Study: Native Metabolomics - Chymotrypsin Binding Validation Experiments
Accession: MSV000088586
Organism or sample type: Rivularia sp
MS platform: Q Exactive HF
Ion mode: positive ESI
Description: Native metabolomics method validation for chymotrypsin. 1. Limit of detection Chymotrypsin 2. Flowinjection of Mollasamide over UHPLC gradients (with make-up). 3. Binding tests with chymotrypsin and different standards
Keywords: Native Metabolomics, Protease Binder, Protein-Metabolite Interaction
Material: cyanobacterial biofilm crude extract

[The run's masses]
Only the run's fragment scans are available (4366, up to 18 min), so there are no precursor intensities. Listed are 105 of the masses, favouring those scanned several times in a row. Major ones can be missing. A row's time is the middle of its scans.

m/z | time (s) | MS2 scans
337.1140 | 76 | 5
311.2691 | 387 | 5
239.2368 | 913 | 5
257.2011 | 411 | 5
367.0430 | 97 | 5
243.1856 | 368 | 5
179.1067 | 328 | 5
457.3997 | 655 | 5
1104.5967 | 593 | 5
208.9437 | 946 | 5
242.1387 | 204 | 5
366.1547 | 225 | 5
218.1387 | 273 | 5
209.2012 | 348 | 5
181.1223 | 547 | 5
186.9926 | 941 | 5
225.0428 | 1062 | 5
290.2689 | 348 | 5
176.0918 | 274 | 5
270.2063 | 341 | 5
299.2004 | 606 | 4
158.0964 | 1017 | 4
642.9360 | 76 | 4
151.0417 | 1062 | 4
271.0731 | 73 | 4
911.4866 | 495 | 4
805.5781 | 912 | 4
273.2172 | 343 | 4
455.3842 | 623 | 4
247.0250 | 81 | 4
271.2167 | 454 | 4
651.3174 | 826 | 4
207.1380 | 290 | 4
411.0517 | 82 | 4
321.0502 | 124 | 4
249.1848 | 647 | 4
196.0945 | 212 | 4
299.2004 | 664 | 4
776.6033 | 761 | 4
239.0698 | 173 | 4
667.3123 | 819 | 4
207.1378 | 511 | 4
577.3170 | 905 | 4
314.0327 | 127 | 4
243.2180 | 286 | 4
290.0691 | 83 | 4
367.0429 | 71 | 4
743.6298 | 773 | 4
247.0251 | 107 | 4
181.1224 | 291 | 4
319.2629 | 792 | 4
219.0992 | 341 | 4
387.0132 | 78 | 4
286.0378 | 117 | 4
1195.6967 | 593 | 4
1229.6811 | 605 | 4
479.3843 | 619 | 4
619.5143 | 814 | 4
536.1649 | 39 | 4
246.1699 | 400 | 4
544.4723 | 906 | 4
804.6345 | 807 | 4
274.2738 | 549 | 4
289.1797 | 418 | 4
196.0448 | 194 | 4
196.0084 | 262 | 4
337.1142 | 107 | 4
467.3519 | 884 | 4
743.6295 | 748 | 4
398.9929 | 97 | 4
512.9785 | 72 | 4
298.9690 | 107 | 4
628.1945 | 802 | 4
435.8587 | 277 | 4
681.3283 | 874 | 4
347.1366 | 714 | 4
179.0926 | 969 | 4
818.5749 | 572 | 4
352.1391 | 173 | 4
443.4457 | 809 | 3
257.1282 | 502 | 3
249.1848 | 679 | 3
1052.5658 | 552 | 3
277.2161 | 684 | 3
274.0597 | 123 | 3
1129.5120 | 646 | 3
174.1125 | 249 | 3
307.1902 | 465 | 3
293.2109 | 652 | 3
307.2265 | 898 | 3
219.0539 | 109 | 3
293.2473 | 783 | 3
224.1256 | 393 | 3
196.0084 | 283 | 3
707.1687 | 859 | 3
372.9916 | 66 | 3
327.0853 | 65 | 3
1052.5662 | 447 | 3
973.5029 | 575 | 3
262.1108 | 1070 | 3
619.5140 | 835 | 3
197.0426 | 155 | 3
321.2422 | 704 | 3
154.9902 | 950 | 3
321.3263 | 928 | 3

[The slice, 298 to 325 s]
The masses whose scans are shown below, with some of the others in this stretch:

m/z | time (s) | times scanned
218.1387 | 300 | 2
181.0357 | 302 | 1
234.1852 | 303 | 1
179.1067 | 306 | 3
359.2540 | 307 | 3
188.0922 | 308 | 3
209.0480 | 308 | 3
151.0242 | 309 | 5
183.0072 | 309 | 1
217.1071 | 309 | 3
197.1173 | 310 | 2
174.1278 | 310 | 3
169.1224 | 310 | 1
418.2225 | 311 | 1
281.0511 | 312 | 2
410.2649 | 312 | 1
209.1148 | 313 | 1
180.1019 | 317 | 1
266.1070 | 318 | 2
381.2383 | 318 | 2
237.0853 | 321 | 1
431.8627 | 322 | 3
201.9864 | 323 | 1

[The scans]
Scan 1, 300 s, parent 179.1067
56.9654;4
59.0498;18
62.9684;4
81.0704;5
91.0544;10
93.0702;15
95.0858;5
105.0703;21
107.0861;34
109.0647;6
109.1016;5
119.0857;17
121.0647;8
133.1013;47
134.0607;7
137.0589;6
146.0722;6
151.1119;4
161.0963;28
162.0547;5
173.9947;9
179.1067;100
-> Composition C11H15O2+; not identified further.
Peak assignments:
- 59.0498 C3H7O+ (loss of C8H8O)
- 81.0704 C6H9+ (loss of C5H6O2)
- 91.0544 C7H7+ (loss of C4H8O2)
- 93.0702 C7H9+ (loss of C4H6O2)
- 95.0858 C7H11+ (loss of C4H4O2)
- 105.0703 C8H9+ (loss of C3H6O2)
- 107.0861 C8H11+ (loss of C3H4O2)
- 109.0647 C7H9O+ (loss of C4H6O)
- 109.1016 C8H13+ (loss of C3H2O2)
- 119.0857 C9H11+ (loss of C2H4O2)
- 121.0647 C8H9O+ (loss of C3H6O)
- 133.1013 C10H13+ (loss of CH2O2)
- 146.0722 C10H10O+•
- 151.1119 C10H15O+ (loss of CO)
- 161.0963 C11H13O+ (loss of H2O)
- 179.1067 precursor

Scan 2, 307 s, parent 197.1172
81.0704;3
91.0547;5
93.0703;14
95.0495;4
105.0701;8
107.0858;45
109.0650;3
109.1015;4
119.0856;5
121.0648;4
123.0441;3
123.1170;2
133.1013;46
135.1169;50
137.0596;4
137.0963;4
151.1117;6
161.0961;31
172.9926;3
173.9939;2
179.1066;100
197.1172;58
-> [M+H]+ of Loliolide (C11H16O3); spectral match. CC1(C)CC(O)CC2(C)OC(=O)C=C12. Class: Organoheterocyclic compounds > Benzofurans.
Peak assignments:
- 81.0704 C6H9+ (loss of C5H8O3)
- 91.0547 C7H7+ (loss of C4H10O3)
- 93.0703 C7H9+ (loss of C4H8O3)
- 95.0495 C6H7O+ (loss of C5H10O2)
- 105.0701 C8H9+ (loss of C3H8O3)
- 107.0858 C8H11+ (loss of C3H6O3)
- 109.0650 C7H9O+ (loss of C4H8O2)
- 109.1015 C8H13+ (loss of C3H4O3)
- 119.0856 C9H11+ (loss of C2H6O3)
- 121.0648 C8H9O+ (loss of C3H8O2)
- 123.0441 C7H7O2+ (loss of C4H10O)
- 123.1170 C9H15+ (loss of C2H2O3)
- 133.1013 C10H13+ (loss of CH2O2 + H2O)
- 135.1169 C10H15+ (loss of CH2O3)
- 137.0596 C8H9O2+ (loss of C3H8O)
- 137.0963 C9H13O+ (loss of C2H4O2)
- 151.1117 C10H15O+ (loss of CH2O2)
- 161.0961 C11H13O+ (loss of 2 H2O)
- 179.1066 C11H15O2+ (loss of H2O)
- 197.1172 precursor

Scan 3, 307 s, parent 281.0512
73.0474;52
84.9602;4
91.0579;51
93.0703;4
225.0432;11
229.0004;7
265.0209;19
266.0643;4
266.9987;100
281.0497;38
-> Reads as siloxane background ion.

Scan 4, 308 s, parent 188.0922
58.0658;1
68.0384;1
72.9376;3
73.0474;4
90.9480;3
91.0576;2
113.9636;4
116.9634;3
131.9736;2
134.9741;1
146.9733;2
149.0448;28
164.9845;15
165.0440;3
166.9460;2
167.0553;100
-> Reads as siloxane background ion.

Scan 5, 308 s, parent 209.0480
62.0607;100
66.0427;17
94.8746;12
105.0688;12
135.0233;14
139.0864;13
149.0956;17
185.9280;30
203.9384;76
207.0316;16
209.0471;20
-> Reads as inorganic or metal-containing ion. A better scan would help confirm this.

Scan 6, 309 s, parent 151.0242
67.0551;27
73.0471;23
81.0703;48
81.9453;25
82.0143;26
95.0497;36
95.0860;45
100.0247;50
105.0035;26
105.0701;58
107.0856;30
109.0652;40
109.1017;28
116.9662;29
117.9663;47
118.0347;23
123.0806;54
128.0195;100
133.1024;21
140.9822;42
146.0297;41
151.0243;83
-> No formula scored well. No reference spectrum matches.

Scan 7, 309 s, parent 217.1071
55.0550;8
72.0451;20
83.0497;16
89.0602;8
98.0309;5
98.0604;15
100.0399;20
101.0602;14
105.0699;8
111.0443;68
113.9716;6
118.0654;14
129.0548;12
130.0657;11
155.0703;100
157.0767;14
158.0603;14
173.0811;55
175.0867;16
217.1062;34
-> Ion C10H17O5+, likely [M+H]+ of C10H16O5; structure open.
Peak assignments:
- 55.0550 C4H7+ (loss of C6H10O5)
- 83.0497 C5H7O+ (loss of C5H10O4)
- 89.0602 C4H9O2+ (loss of C6H8O3)
- 101.0602 C5H9O2+ (loss of C5H8O3)
- 105.0699 C8H9+
- 111.0443 C6H7O2+ (loss of C4H10O3)
- 129.0548 C6H9O3+ (loss of C4H8O2)
- 155.0703 C8H11O3+ (loss of C2H6O2)
- 173.0811 C8H13O4+ (loss of C2H4O)
- 217.1062 precursor

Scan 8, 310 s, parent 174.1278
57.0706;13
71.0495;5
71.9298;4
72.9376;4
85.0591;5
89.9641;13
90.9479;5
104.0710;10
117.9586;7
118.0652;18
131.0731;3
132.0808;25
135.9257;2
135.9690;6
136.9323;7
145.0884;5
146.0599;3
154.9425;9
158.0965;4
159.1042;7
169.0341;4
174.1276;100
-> [M+H]+ of C12H15N; best candidate, uncertain: 2,2,4-Trimethyl-1,2-dihydroquinoline, CC1=CC(C)(C)Nc2ccccc21.

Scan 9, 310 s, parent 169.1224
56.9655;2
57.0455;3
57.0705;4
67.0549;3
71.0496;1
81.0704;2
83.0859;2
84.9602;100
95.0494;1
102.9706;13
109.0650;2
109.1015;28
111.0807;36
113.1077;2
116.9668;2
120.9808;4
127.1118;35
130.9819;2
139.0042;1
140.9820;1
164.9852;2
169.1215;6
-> Ion C10H17O2+, likely [M+H]+ of C10H16O2; structure open. Much of the strong signal is not assigned to this ion.

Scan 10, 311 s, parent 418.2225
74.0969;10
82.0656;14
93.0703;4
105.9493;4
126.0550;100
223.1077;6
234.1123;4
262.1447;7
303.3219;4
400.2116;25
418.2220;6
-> Ion formula probably C23H32NO6+.
Peak assignments:
- 74.0969 C4H12N+
- 82.0656 C5H8N+
- 126.0550 C6H8NO2+
- 262.1447 C15H20NO3+ (loss of C8H12O3)
- 418.2220 precursor

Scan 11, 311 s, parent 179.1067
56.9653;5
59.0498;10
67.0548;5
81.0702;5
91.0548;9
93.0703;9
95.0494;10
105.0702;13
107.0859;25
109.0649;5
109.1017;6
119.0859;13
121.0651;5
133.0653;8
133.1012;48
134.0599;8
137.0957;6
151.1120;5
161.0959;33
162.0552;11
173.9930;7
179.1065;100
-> Composition C11H15O2+; not identified further.
Peak assignments:
- 59.0498 C3H7O+ (loss of C8H8O)
- 67.0548 C5H7+ (loss of C6H8O2)
- 81.0702 C6H9+ (loss of C5H6O2)
- 91.0548 C7H7+ (loss of C4H8O2)
- 93.0703 C7H9+ (loss of C4H6O2)
- 95.0494 C6H7O+ (loss of C5H8O)
- 105.0702 C8H9+ (loss of C3H6O2)
- 107.0859 C8H11+ (loss of C3H4O2)
- 109.0649 C7H9O+ (loss of C4H6O)
- 109.1017 C8H13+ (loss of C3H2O2)
- 119.0859 C9H11+ (loss of C2H4O2)
- 121.0651 C8H9O+ (loss of C3H6O)
- 133.0653 C9H9O+ (loss of C2H6O)
- 133.1012 C10H13+ (loss of CH2O2)
- 137.0957 C9H13O+ (loss of C2H2O)
- 151.1120 C10H15O+ (loss of CO)
- 161.0959 C11H13O+ (loss of H2O)
- 179.1065 precursor

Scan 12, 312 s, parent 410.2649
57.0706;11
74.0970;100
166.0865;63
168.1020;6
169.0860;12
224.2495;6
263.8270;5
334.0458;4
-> Candidate ion formulas, none certain: C21H36N3O5+, score 0.82. If right, neutral C21H35N3O5, [M+H]+. If C21H36N3O5+: fragment formulas: 169.0860 C9H13O3+, 168.1020 C9H14NO2+, 166.0865 C9H12NO2+, 74.0970 C4H12N+, 57.0706 C4H9+. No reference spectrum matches.

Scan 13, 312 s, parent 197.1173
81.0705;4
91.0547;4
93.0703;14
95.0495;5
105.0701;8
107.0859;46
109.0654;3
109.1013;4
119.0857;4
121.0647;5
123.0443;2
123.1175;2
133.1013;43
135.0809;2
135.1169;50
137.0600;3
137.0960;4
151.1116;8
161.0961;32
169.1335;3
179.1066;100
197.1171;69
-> [M+H]+ of Loliolide (C11H16O3); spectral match. C1=C2C(C)(C)CC(O)CC2(C)OC1=O. Compound class: Benzofurans.
Peak assignments:
- 81.0705 C6H9+ (loss of C5H8O3)
- 91.0547 C7H7+ (loss of C4H10O3)
- 93.0703 C7H9+ (loss of C4H8O3)
- 95.0495 C6H7O+ (loss of C5H10O2)
- 105.0701 C8H9+ (loss of C3H8O3)
- 107.0859 C8H11+ (loss of C3H6O3)
- 109.0654 C7H9O+ (loss of C4H8O2)
- 109.1013 C8H13+ (loss of C3H4O3)
- 119.0857 C9H11+ (loss of C2H6O3)
- 121.0647 C8H9O+ (loss of C3H8O2)
- 123.0443 C7H7O2+ (loss of C4H10O)
- 123.1175 C9H15+ (loss of C2H2O3)
- 133.1013 C10H13+ (loss of CH2O2 + H2O)
- 135.0809 C9H11O+ (loss of C2H6O2)
- 135.1169 C10H15+ (loss of CH2O3)
- 137.0600 C8H9O2+ (loss of C3H8O)
- 137.0960 C9H13O+ (loss of C2H4O2)
- 151.1116 C10H15O+ (loss of CH2O2)
- 161.0961 C11H13O+ (loss of 2 H2O)
- 179.1066 C11H15O2+ (loss of H2O)
- 197.1171 precursor

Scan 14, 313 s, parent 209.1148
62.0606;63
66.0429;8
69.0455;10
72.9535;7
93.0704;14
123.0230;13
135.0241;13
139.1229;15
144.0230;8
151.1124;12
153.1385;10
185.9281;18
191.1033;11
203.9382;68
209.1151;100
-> Ion formula probably C10H18NaO3+. This spectrum alone may not be enough to confirm it.

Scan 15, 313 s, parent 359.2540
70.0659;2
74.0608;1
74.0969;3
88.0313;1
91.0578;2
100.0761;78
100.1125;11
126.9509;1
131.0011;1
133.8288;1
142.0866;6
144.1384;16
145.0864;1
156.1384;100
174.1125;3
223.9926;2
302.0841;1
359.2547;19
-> C18H35N2O5+ fits the precursor's mass; [M+H]+ of C18H34N2O5. Structure not assigned.
Peak assignments:
- 100.0761 C5H10NO+
- 100.1125 C6H14N+
- 142.0866 C7H12NO2+
- 144.1384 C8H18NO+
- 156.1384 C9H18NO+
- 359.2547 precursor

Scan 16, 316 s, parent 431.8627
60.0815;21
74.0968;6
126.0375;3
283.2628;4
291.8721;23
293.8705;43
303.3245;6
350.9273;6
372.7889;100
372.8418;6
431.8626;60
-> Reads as inorganic or metal-containing ion.

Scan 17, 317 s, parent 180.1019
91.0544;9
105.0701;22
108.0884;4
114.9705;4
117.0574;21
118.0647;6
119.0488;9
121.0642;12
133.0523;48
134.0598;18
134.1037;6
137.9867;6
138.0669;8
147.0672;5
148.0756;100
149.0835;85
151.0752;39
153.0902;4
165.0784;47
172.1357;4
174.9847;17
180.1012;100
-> [M+H-H2O]+ of C10H15NO3; best candidate, uncertain: 2-amino-1-(3,4-dimethoxyphenyl)ethanol, COc1ccc(C(O)CN)cc1OC.
Possible structures for C10H15NO3 [M+H-H2O]+ (probability):
- 67% 2-amino-1-(3,4-dimethoxyphenyl)ethanol, COc1ccc(C(O)CN)cc1OC
- 19% Desglymidodrine, COc1ccc(OC)c(C(O)CN)c1
- 14% something else
Peak assignments:
- 91.0544 C7H7+ (loss of C3H7NO2)
- 105.0701 C8H9+ (loss of C2H5NO2)
- 117.0574 C8H7N+•
- 118.0647 C8H8N+ (loss of C2H6O2)
- 119.0488 C8H7O+ (loss of C2H7NO)
- 121.0642 C8H9O+ (loss of C2H5NO)
- 133.0523 C8H7NO+•
- 134.0598 C8H8NO+ (loss of C2H6O)
- 148.0756 C9H10NO+ (loss of CH4O)
- 149.0835 C9H11NO+•
- 151.0752 C9H11O2+ (loss of CH3N)
- 165.0784 C9H11NO2+•
- 180.1012 precursor

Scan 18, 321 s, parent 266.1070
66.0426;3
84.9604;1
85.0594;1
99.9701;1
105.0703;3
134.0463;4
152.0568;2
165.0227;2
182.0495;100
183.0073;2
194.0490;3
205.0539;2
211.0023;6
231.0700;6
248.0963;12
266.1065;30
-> Likely CSc1nc(NCC=C(C)CO)c2[nH]cnc2n1 (C11H15N5OS, [M+H]+). Likely class: Imidazopyrimidines.
Possible structures for C11H15N5OS [M+H]+ (probability):
- 80% CSc1nc(NCC=C(C)CO)c2[nH]cnc2n1
- 20% something else
Peak assignments:
- 182.0495 C6H8N5S+ from *Nc1nc(SC)nc2nc[nH]c12
- 231.0700 C11H11N4S+ (loss of H2O + NH3)
- 248.0963 C11H14N5S+ (loss of H2O)
- 266.1065 precursor

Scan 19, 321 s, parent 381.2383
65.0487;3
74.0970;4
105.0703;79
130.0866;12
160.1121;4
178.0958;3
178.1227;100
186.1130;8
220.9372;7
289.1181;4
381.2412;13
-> Candidate ion formulas, none certain: C20H33N2O5+, score 0.90. If right, neutral C20H32N2O5, [M+H]+. If C20H33N2O5+: peaks explained: 186.1130 C9H16NO3+, 178.1227 C11H16NO+, 130.0866 C6H12NO2+, 105.0703 C8H9+. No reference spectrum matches.

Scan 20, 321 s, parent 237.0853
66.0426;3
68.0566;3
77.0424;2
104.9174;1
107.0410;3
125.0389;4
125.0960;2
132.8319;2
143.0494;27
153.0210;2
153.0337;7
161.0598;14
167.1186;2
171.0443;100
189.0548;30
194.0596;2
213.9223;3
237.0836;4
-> Likely calcium adduct ion: CaC11H19NS+.

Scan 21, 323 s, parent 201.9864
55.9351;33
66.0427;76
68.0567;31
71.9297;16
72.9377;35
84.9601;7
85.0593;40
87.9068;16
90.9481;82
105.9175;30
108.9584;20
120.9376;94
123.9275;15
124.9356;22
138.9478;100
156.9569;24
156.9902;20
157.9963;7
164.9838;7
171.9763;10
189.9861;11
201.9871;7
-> Reads as inorganic or metal-containing ion.

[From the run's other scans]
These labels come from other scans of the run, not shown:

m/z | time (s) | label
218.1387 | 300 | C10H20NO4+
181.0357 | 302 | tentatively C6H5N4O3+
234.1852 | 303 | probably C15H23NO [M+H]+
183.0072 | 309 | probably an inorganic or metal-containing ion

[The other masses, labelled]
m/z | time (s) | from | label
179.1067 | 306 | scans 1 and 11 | C11H15O2+
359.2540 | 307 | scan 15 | probably C18H34N2O5 [M+H]+
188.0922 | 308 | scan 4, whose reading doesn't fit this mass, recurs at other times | unlabelled (perhaps background, or a peak's tail)
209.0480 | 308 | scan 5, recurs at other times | probably an inorganic or metal-containing ion (perhaps background, or a peak's tail)
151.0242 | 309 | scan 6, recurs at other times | unlabelled (perhaps background, or a peak's tail)
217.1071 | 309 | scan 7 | probably C10H16O5 [M+H]+
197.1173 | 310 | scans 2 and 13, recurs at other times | putatively Loliolide, C11H16O3 [M+H]+ (perhaps background, or a peak's tail)
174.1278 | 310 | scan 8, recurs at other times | tentatively 2,2,4-Trimethyl-1,2-dihydroquinoline, C12H15N [M+H]+, usually a lab contaminant (perhaps background, or a peak's tail)
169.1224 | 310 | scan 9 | probably C10H16O2 [M+H]+ (the spectrum may be mixed)
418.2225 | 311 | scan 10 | tentatively C23H32NO6+
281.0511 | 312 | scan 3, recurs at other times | probably a siloxane background ion (perhaps background, or a peak's tail)
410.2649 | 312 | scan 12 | unlabelled
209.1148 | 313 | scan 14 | tentatively C10H18NaO3+
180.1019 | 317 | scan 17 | tentatively 2-amino-1-(3,4-dimethoxyphenyl)ethanol, C10H15NO3 [M+H-H2O]+
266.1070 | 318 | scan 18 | likely CSc1nc(NCC=C(C)CO)c2[nH]cnc2n1, C11H15N5OS [M+H]+
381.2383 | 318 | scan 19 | unlabelled
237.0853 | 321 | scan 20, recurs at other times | probably a calcium adduct ion (perhaps background, or a peak's tail)
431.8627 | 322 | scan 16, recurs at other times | probably an inorganic or metal-containing ion (perhaps background, or a peak's tail)
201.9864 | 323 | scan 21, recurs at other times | probably an inorganic or metal-containing ion (perhaps background, or a peak's tail)